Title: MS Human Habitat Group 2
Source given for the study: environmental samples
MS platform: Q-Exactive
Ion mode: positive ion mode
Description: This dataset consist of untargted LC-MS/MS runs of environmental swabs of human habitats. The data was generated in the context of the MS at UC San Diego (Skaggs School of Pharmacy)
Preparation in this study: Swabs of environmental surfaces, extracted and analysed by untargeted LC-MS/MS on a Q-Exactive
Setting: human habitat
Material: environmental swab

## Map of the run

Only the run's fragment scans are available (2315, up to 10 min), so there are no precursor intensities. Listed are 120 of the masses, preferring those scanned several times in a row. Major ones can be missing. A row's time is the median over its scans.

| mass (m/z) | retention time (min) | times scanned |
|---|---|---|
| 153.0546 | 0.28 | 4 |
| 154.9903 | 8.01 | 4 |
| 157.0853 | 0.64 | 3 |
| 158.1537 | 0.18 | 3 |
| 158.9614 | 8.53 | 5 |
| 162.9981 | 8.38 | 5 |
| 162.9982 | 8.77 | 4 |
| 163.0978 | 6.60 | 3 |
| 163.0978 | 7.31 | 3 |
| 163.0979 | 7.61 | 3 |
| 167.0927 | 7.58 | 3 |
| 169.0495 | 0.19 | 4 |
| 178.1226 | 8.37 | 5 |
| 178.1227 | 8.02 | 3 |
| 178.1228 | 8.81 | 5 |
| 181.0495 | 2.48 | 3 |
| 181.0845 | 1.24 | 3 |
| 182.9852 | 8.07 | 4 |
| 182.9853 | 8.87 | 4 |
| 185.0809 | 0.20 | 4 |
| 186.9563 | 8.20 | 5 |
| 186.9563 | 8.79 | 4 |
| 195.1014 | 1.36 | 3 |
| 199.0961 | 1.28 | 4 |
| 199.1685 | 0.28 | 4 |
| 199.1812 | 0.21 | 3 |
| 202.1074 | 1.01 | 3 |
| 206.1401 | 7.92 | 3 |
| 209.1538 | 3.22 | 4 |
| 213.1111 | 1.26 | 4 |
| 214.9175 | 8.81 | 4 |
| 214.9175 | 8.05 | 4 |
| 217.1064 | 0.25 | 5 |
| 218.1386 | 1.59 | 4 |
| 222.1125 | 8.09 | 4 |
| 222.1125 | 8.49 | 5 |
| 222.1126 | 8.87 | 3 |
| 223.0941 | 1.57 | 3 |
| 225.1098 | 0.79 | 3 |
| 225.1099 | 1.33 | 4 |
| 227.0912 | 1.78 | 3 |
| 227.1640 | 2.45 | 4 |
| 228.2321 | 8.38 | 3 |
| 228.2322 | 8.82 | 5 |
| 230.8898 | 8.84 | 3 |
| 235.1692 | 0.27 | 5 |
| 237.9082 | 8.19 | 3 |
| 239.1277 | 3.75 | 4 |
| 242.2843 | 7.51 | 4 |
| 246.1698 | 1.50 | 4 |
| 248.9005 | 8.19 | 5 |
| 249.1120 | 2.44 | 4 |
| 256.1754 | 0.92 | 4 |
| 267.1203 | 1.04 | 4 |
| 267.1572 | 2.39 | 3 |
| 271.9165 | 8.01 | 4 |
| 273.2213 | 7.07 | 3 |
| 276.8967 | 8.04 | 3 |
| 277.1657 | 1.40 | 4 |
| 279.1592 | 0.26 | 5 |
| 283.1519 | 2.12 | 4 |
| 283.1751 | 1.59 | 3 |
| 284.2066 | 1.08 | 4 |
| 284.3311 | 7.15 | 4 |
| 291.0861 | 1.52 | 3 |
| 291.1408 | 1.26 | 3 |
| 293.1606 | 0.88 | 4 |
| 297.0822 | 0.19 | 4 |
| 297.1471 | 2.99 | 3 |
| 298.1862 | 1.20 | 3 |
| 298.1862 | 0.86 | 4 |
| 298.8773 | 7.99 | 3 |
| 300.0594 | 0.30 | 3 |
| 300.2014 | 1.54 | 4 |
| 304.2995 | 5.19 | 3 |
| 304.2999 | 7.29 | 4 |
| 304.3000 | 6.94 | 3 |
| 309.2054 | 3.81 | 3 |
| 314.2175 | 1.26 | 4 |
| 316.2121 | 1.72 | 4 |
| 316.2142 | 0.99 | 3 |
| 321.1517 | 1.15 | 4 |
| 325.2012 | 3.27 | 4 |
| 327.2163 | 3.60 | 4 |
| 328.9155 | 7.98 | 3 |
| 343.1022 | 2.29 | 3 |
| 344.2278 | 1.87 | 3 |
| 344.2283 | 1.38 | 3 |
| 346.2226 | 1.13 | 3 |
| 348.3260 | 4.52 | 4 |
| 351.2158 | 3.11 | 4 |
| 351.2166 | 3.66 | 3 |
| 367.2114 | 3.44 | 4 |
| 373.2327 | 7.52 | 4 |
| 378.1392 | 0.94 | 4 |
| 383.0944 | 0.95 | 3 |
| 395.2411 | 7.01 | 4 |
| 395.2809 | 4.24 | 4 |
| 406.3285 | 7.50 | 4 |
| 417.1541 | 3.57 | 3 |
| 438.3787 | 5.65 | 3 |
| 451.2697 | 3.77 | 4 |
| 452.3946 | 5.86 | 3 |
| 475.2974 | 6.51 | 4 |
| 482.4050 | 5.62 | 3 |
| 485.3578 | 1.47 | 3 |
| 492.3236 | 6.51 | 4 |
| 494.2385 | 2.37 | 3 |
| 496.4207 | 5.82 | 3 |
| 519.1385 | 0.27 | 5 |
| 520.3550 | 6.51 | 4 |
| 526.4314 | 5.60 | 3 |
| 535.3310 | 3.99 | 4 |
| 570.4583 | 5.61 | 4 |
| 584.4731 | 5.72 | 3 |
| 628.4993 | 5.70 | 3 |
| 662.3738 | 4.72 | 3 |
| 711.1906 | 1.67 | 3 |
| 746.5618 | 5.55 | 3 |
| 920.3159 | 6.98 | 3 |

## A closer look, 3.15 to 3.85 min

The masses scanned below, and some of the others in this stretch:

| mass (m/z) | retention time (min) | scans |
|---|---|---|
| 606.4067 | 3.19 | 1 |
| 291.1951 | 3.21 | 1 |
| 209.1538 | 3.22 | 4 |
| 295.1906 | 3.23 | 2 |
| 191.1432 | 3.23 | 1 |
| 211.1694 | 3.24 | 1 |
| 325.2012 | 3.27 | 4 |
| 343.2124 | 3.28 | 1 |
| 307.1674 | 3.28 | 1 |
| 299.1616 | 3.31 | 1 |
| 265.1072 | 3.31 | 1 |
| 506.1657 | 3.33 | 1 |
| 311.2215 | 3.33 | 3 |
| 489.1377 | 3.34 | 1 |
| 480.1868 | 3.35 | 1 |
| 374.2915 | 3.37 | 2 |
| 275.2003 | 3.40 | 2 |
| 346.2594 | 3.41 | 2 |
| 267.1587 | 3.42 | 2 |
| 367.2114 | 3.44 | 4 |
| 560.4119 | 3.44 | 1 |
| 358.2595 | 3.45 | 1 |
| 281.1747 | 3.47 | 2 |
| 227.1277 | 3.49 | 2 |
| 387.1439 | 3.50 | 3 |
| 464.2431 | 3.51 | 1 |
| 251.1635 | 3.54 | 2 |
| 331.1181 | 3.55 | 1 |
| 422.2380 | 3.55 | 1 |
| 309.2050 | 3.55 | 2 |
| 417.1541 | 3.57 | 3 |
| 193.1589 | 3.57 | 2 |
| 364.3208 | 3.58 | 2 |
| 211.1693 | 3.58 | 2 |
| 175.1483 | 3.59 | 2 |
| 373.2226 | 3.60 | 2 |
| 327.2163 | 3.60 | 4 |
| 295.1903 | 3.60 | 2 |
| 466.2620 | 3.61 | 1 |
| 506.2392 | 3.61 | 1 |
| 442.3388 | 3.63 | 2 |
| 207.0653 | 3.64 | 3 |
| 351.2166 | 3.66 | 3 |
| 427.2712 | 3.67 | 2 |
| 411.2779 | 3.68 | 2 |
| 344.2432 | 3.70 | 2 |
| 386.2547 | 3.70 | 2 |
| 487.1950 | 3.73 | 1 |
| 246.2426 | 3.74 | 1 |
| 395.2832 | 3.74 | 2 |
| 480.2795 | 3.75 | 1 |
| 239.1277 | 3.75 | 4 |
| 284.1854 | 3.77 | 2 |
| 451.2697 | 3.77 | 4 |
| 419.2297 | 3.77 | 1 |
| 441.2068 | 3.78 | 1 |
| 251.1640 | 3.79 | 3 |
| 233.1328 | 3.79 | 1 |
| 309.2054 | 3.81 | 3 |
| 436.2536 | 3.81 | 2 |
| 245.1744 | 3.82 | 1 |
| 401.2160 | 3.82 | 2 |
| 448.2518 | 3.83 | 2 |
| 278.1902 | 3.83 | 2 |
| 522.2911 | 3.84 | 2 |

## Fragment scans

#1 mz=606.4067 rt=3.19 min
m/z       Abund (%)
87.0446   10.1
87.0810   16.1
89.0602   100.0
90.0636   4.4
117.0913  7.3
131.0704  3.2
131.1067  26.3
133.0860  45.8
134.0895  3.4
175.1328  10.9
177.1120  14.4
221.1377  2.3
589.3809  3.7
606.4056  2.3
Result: Fragments: 131.1067 C7H15O2+, 89.0602 C4H9O2+. Level 3: related to the [M+NH4]+ ion of dodecaethylene glycol, OCCOCCOCCOCCOCCOCCOCCOCCOCCOCCOCCOCCO, with +C3H6 (+42.0470 Da). Ion C27H60NO13+, neutral C27H56O13. The scaffold is a hypothesis.

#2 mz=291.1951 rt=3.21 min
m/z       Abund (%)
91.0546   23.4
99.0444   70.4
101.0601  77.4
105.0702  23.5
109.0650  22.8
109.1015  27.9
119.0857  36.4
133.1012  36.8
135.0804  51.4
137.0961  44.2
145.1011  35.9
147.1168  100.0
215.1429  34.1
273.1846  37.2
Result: Peaks explained: 147.1168 C11H15+, 101.0601 C5H9O2+, 99.0444 C5H7O2+. Ion C18H27O3+, likely [M+H]+ of C18H26O3; structure open. Estimated probability 0.80.

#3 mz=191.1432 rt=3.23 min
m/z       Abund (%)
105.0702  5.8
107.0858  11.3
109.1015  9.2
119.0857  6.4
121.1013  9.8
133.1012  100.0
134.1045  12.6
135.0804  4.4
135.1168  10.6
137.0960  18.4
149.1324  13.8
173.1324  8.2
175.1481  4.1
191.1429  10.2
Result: Fragments: 149.1324 C11H17+, 137.0960 C9H13O+, 135.1168 C10H15+, 107.0858 C8H11+. The ion is C13H19O+. Estimated probability 1.00.

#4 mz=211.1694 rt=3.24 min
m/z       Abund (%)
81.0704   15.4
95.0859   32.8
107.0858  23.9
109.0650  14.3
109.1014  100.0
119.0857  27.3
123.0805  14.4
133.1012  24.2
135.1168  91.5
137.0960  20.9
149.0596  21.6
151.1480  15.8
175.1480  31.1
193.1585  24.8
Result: Assigned product ions: 193.1585 C13H21O+, 175.1480 C13H19+, 135.1168 C10H15+, 109.1014 C8H13+, 107.0858 C8H11+, 95.0859 C7H11+. The ion is C13H23O2+. Estimated probability 1.00.

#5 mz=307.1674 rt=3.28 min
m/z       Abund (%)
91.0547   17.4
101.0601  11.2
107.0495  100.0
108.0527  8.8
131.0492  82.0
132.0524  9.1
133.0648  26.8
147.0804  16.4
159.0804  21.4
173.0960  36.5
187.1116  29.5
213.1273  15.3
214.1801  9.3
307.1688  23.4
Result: The ion is C21H23O2+. Estimated probability 0.98.

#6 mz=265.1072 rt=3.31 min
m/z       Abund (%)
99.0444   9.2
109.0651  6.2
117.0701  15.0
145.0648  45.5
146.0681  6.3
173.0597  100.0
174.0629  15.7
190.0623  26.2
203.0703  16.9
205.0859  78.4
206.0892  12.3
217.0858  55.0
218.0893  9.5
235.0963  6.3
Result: The ion is C14H17O5+. Estimated probability 1.00.

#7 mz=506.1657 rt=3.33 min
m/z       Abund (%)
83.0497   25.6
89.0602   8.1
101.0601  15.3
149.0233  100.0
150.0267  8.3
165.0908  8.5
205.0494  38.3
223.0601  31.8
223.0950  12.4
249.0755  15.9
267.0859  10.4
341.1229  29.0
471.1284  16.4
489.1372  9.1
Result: Ion C24H28NO11+, likely [M+NH4]+ of C24H24O11; structure open. Estimated probability 0.79.

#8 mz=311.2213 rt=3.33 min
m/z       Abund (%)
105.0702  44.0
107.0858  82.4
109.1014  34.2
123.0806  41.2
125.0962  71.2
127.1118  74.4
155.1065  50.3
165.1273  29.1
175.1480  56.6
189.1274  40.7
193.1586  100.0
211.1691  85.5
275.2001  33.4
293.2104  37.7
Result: Assigned ions: 211.1691 C13H23O2+, 193.1586 C13H21O+, 127.1118 C8H15O+, 107.0858 C8H11+. The ion is C18H31O4+. Estimated probability 1.00.

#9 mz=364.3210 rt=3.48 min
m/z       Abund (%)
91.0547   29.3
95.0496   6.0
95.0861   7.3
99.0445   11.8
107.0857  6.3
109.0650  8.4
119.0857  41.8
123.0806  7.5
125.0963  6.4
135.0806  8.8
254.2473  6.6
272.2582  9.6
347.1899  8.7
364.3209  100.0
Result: Fragment formulas: 272.2582 C16H34NO2+, 119.0857 C9H11+, 99.0445 C5H7O2+, 91.0547 C7H7+. Ion C23H42NO2+, likely [M]+ of C23H42NO2; structure open. Estimated probability 0.81.
Structure candidates for C23H42NO2 [M]+, most likely first: benzoxonium chloride, CCCCCCCCCCCC[N+](CCO)(CCO)Cc1ccccc1 0.10 | C[N+](C)(CCCCCCCCCCCCC(O)CO)Cc1ccccc1 (in silico) 0.07 | something else 0.83

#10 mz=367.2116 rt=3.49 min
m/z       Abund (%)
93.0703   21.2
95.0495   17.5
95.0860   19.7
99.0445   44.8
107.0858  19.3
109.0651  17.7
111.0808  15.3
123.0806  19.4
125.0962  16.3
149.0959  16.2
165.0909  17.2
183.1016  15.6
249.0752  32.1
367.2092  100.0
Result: Tentative formulas, best first: C20H31O6+ 0.74. Assuming C20H31O6+: peaks explained: 123.0806 C8H11O+, 99.0445 C5H7O2+, 95.0860 C7H11+, 93.0703 C7H9+. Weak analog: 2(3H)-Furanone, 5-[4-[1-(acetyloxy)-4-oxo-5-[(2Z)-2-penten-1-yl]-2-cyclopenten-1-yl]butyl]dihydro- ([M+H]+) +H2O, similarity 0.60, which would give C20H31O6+.

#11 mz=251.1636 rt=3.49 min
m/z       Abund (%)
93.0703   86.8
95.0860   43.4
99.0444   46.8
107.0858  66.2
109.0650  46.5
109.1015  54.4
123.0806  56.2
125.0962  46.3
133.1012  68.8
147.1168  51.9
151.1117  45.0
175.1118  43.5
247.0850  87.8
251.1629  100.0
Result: Ion C15H23O3+, likely [M+H]+ of C15H22O3; structure open. Estimated probability 0.95.
Structure candidates for C15H22O3 [M+H]+, most likely first: 2-cis,4-trans-xanthoxin, CC(C=CC12OC1(C)CC(O)CC2(C)C)=CC=O 0.21 | something else 0.79

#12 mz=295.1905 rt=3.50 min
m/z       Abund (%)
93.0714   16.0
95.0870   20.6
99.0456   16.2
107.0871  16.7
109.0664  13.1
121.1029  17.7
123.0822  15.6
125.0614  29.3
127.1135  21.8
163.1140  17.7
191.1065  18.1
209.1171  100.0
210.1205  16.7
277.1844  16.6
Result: The ion is C17H27O4+. A better scan would help confirm this. Some main peaks are unassigned, so the spectrum may be mixed.

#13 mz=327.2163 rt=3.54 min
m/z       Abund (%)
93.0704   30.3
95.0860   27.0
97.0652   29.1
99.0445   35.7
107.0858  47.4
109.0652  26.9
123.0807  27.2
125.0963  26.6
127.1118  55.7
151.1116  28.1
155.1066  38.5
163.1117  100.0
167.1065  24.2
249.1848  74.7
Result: Fragments: 249.1848 C16H25O2+, 163.1117 C11H15O+, 155.1066 C9H15O2+, 127.1118 C8H15O+, 107.0858 C8H11+, 99.0445 C5H7O2+. Ion C18H31O5+, likely [M+H]+ of C18H30O5; structure open. Estimated probability 0.83.

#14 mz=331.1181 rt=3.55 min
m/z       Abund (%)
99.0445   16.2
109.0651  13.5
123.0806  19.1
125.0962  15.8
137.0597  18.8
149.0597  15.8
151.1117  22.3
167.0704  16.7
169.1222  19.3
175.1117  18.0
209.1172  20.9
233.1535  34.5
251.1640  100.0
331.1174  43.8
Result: Best ion formula, uncertain: C18H19O6+. A better scan would help confirm this. Estimated probability 0.79.

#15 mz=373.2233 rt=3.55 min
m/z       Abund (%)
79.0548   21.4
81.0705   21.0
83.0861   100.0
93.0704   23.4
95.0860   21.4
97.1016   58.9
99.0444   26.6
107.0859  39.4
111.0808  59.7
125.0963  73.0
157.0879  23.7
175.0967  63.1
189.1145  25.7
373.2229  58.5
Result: Best ion formula, uncertain: C19H33O7+. This ion alone may not settle the call. Estimated probability 0.64.

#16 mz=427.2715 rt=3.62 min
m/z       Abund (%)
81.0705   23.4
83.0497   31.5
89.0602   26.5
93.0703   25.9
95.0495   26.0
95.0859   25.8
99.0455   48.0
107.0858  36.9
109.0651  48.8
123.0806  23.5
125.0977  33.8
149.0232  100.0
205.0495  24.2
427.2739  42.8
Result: Small ions: 109.0651 C7H9O+, 107.0858 C8H11+, 95.0495 C6H7O+, 89.0602 C4H9O2+, 83.0497 C5H7O+. Often a marker: 89.0602 (polyethylene glycol unit); isomers are possible.

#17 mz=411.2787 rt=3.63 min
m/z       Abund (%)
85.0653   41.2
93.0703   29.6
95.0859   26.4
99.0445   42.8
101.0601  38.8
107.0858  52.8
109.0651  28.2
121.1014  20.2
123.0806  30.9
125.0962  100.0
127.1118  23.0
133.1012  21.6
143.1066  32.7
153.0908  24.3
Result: Small ions: 125.0962 C8H13O+, 107.0858 C8H11+, 101.0601 C5H9O2+, 99.0445 C5H7O2+, 85.0653 C5H9O+.

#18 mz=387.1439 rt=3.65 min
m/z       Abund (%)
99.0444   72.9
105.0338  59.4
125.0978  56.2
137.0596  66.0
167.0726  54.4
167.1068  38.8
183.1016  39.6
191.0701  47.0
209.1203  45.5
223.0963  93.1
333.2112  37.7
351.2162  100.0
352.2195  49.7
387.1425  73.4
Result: Best ion formula, uncertain: C21H23O7+. Estimated probability 0.88.

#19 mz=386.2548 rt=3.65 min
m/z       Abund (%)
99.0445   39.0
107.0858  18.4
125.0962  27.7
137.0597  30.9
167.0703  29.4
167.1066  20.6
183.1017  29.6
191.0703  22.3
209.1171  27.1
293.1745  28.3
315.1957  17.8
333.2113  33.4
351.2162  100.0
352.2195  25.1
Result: Small ions: 125.0962 C8H13O+, 107.0858 C8H11+, 99.0445 C5H7O2+.

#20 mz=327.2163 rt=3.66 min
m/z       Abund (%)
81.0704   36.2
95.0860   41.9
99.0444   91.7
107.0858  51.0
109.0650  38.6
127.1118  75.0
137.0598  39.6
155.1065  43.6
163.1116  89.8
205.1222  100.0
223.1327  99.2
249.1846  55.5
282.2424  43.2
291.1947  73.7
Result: Precursor loses 2 H2O to 291.1947. Assigned product ions: 223.1327 C13H19O3+, 163.1116 C11H15O+, 127.1118 C8H15O+, 99.0444 C5H7O2+. The ion is C18H31O5+. Estimated probability 0.96.

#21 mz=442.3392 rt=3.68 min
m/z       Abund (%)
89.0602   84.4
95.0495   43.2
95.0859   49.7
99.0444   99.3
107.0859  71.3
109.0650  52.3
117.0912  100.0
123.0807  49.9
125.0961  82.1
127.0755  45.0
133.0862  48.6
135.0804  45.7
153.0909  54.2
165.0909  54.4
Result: Fragments: 117.0912 C6H13O2+, 99.0444 C5H7O2+, 89.0602 C4H9O2+. [M+NH4]+ of C21H44O8; a weak lead is PPG (7), CC(O)COC(C)COC(C)COC(C)COC(C)COC(C)COC(C)CO or something close to it. Estimated probability 0.50.
Structure candidates for C21H44O8 [M+NH4]+, most likely first: PPG (7), CC(O)COC(C)COC(C)COC(C)COC(C)COC(C)COC(C)CO 0.21 | something else 0.79

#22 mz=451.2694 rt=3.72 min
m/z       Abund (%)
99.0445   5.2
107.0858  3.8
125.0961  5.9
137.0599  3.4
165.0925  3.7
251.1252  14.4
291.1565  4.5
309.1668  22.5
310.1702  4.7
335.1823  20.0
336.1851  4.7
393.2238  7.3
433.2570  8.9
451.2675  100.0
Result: Small ions: 125.0961 C8H13O+, 107.0858 C8H11+, 99.0445 C5H7O2+.

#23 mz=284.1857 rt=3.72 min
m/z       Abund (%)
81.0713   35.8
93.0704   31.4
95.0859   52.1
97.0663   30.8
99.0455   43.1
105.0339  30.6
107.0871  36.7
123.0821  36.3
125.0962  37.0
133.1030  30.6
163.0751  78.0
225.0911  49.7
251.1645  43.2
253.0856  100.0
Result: The ion is C15H26NO4+. A better scan would help confirm this.

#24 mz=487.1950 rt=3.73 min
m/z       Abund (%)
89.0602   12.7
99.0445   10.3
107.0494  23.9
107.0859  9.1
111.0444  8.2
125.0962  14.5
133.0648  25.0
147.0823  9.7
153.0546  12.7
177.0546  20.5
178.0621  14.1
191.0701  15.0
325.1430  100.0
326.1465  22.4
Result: Precursor loses C6H10O5 to 325.1430. Small ions: 125.0962 C8H13O+, 107.0859 C8H11+, 107.0494 C7H7O+, 99.0445 C5H7O2+, 89.0602 C4H9O2+.

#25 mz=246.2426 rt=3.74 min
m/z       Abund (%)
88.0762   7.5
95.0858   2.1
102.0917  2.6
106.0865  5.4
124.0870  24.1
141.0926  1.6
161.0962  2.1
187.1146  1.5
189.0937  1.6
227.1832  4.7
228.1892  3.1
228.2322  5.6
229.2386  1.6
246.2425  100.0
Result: Precursor loses H2O to 228.2322. Fragments: 228.2322 C14H30NO+, 95.0858 C7H11+. The ion is C14H32NO2+.

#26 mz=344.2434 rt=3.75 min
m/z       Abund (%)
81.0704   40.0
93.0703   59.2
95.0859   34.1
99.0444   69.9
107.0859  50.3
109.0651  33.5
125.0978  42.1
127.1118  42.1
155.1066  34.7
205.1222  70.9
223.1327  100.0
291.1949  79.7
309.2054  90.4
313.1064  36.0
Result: Precursor loses H2O + NH3 to 309.2054. Fragments: 309.2054 C18H29O4+, 291.1949 C18H27O3+, 127.1118 C8H15O+, 107.0859 C8H11+, 99.0444 C5H7O2+, 93.0703 C7H9+. Ion C18H34NO5+, likely [M+NH4]+ of C18H30O5; structure open. Estimated probability 0.88.

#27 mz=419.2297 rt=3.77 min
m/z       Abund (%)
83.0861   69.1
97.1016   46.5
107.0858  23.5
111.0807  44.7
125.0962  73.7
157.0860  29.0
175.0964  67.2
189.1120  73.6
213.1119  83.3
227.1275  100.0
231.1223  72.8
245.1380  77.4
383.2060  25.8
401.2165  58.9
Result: Fragment formulas: 245.1380 C12H21O5+, 227.1275 C12H19O4+, 213.1119 C11H17O4+, 125.0962 C8H13O+. Best ion formula, uncertain: C20H35O9+.

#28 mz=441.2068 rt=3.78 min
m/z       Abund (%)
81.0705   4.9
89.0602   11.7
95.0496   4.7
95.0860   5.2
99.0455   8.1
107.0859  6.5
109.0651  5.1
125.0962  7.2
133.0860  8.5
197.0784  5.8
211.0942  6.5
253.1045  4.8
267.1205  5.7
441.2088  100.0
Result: Assigned product ions: 125.0962 C8H13O+, 89.0602 C4H9O2+. Best ion formula, uncertain: C20H34NaO9+. Estimated probability 0.59.

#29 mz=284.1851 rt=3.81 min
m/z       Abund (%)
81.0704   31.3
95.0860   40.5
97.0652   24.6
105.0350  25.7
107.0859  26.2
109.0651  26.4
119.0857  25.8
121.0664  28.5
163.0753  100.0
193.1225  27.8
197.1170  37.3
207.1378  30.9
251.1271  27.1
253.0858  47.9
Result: Precursor loses C3H9NO2 to 193.1225. Fragment formulas: 197.1170 C11H17O3+, 95.0860 C7H11+. Ion C15H26NO4+, likely [M+NH4]+ of C15H22O4; structure open. Estimated probability 0.80.

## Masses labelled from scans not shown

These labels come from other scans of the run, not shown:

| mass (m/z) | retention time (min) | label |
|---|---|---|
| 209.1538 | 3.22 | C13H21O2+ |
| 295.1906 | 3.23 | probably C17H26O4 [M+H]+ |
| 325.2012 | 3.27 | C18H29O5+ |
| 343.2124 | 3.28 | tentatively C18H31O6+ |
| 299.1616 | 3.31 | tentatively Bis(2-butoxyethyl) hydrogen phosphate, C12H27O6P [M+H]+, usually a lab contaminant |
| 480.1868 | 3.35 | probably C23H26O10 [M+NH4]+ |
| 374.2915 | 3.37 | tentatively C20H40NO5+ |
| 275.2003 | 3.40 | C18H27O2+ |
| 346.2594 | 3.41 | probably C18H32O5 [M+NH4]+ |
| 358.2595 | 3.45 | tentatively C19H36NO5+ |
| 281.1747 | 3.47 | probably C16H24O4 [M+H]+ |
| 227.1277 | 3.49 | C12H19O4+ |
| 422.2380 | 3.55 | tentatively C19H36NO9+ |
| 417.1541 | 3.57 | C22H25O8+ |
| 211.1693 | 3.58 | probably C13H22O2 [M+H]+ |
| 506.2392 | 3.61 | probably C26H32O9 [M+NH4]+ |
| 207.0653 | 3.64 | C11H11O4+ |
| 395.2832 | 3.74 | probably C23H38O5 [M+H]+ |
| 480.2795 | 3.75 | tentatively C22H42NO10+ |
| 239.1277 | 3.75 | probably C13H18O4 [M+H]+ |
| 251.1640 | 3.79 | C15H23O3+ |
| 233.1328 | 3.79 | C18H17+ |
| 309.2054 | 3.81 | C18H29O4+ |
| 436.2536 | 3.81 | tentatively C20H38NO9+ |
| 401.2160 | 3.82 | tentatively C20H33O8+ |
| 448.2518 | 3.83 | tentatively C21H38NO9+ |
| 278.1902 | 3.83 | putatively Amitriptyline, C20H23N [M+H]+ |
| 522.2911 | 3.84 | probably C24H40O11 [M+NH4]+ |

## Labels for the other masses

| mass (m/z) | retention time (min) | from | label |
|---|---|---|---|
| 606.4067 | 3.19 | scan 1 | probably C27H56O13 [M+NH4]+, in a PEG-type series, so probably a contaminant |
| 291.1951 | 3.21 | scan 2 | probably C18H26O3 [M+H]+ |
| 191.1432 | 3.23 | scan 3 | C13H19O+ |
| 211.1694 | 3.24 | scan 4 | C13H23O2+ |
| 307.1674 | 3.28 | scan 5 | C21H23O2+ |
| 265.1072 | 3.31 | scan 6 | C14H17O5+ |
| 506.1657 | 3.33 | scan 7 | probably C24H24O11 [M+NH4]+ |
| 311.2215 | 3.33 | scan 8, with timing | probably [M+H-H2O]+ of the molecule that gives 346.2594 (C18H32O5) |
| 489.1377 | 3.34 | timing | probably [M+H]+ of the molecule that gives 506.1657 (C24H24O11) |
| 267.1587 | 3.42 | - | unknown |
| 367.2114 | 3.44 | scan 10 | unknown |
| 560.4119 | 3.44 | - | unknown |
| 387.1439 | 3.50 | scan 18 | tentatively C21H23O7+ |
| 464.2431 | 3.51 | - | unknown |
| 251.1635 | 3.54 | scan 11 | probably C15H22O3 [M+H]+ |
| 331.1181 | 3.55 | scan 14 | tentatively C18H19O6+ |
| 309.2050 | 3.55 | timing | probably [M+H-H2O]+ of the molecule that gives 327.2163 (C18H30O5) |
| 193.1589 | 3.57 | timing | probably [M+H-H2O]+ of the molecule that gives 211.1693 (C13H22O2) |
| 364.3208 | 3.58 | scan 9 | probably C23H42NO2 [M]+ |
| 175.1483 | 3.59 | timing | probably [M+H-2H2O]+ of the molecule that gives 211.1693 (C13H22O2) |
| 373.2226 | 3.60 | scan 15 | tentatively C19H33O7+ |
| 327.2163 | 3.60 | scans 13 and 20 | probably C18H30O5 [M+H]+ |
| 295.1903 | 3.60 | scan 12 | probably C17H27O4+ (the spectrum may be mixed) |
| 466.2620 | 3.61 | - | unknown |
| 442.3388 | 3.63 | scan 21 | tentatively PPG (7) or an isomer, C21H44O8 [M+NH4]+, usually a lab contaminant |
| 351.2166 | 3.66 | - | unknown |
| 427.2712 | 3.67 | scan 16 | unknown |
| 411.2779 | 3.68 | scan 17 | unknown |
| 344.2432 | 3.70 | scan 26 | probably C18H30O5 [M+NH4]+ |
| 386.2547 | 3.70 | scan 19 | unknown |
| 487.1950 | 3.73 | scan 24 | unknown |
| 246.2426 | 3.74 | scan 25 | probably C14H32NO2+ |
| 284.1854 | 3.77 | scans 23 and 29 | probably C15H22O4 [M+NH4]+ |
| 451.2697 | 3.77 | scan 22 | unknown |
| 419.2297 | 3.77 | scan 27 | tentatively C20H35O9+ |
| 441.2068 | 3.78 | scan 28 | tentatively C20H34NaO9+ |
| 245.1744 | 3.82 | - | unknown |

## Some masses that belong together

- At 3.33 min, 2 masses probably come from one molecule, C24H24O11: 506.1657 [M+NH4]+ and 489.1377 [M+H]+.
- At 3.41 min, 2 masses probably come from one molecule, C18H32O5: 346.2594 [M+NH4]+ and 311.2215 [M+H-H2O]+.
- At 3.58 min, 3 masses probably come from one molecule, C13H22O2: 211.1693 [M+H]+, 193.1589 [M+H-H2O]+ and 175.1483 [M+H-2H2O]+.
- At 3.60 min, 2 masses probably come from one molecule, C18H30O5: 327.2163 [M+H]+ and 309.2050 [M+H-H2O]+.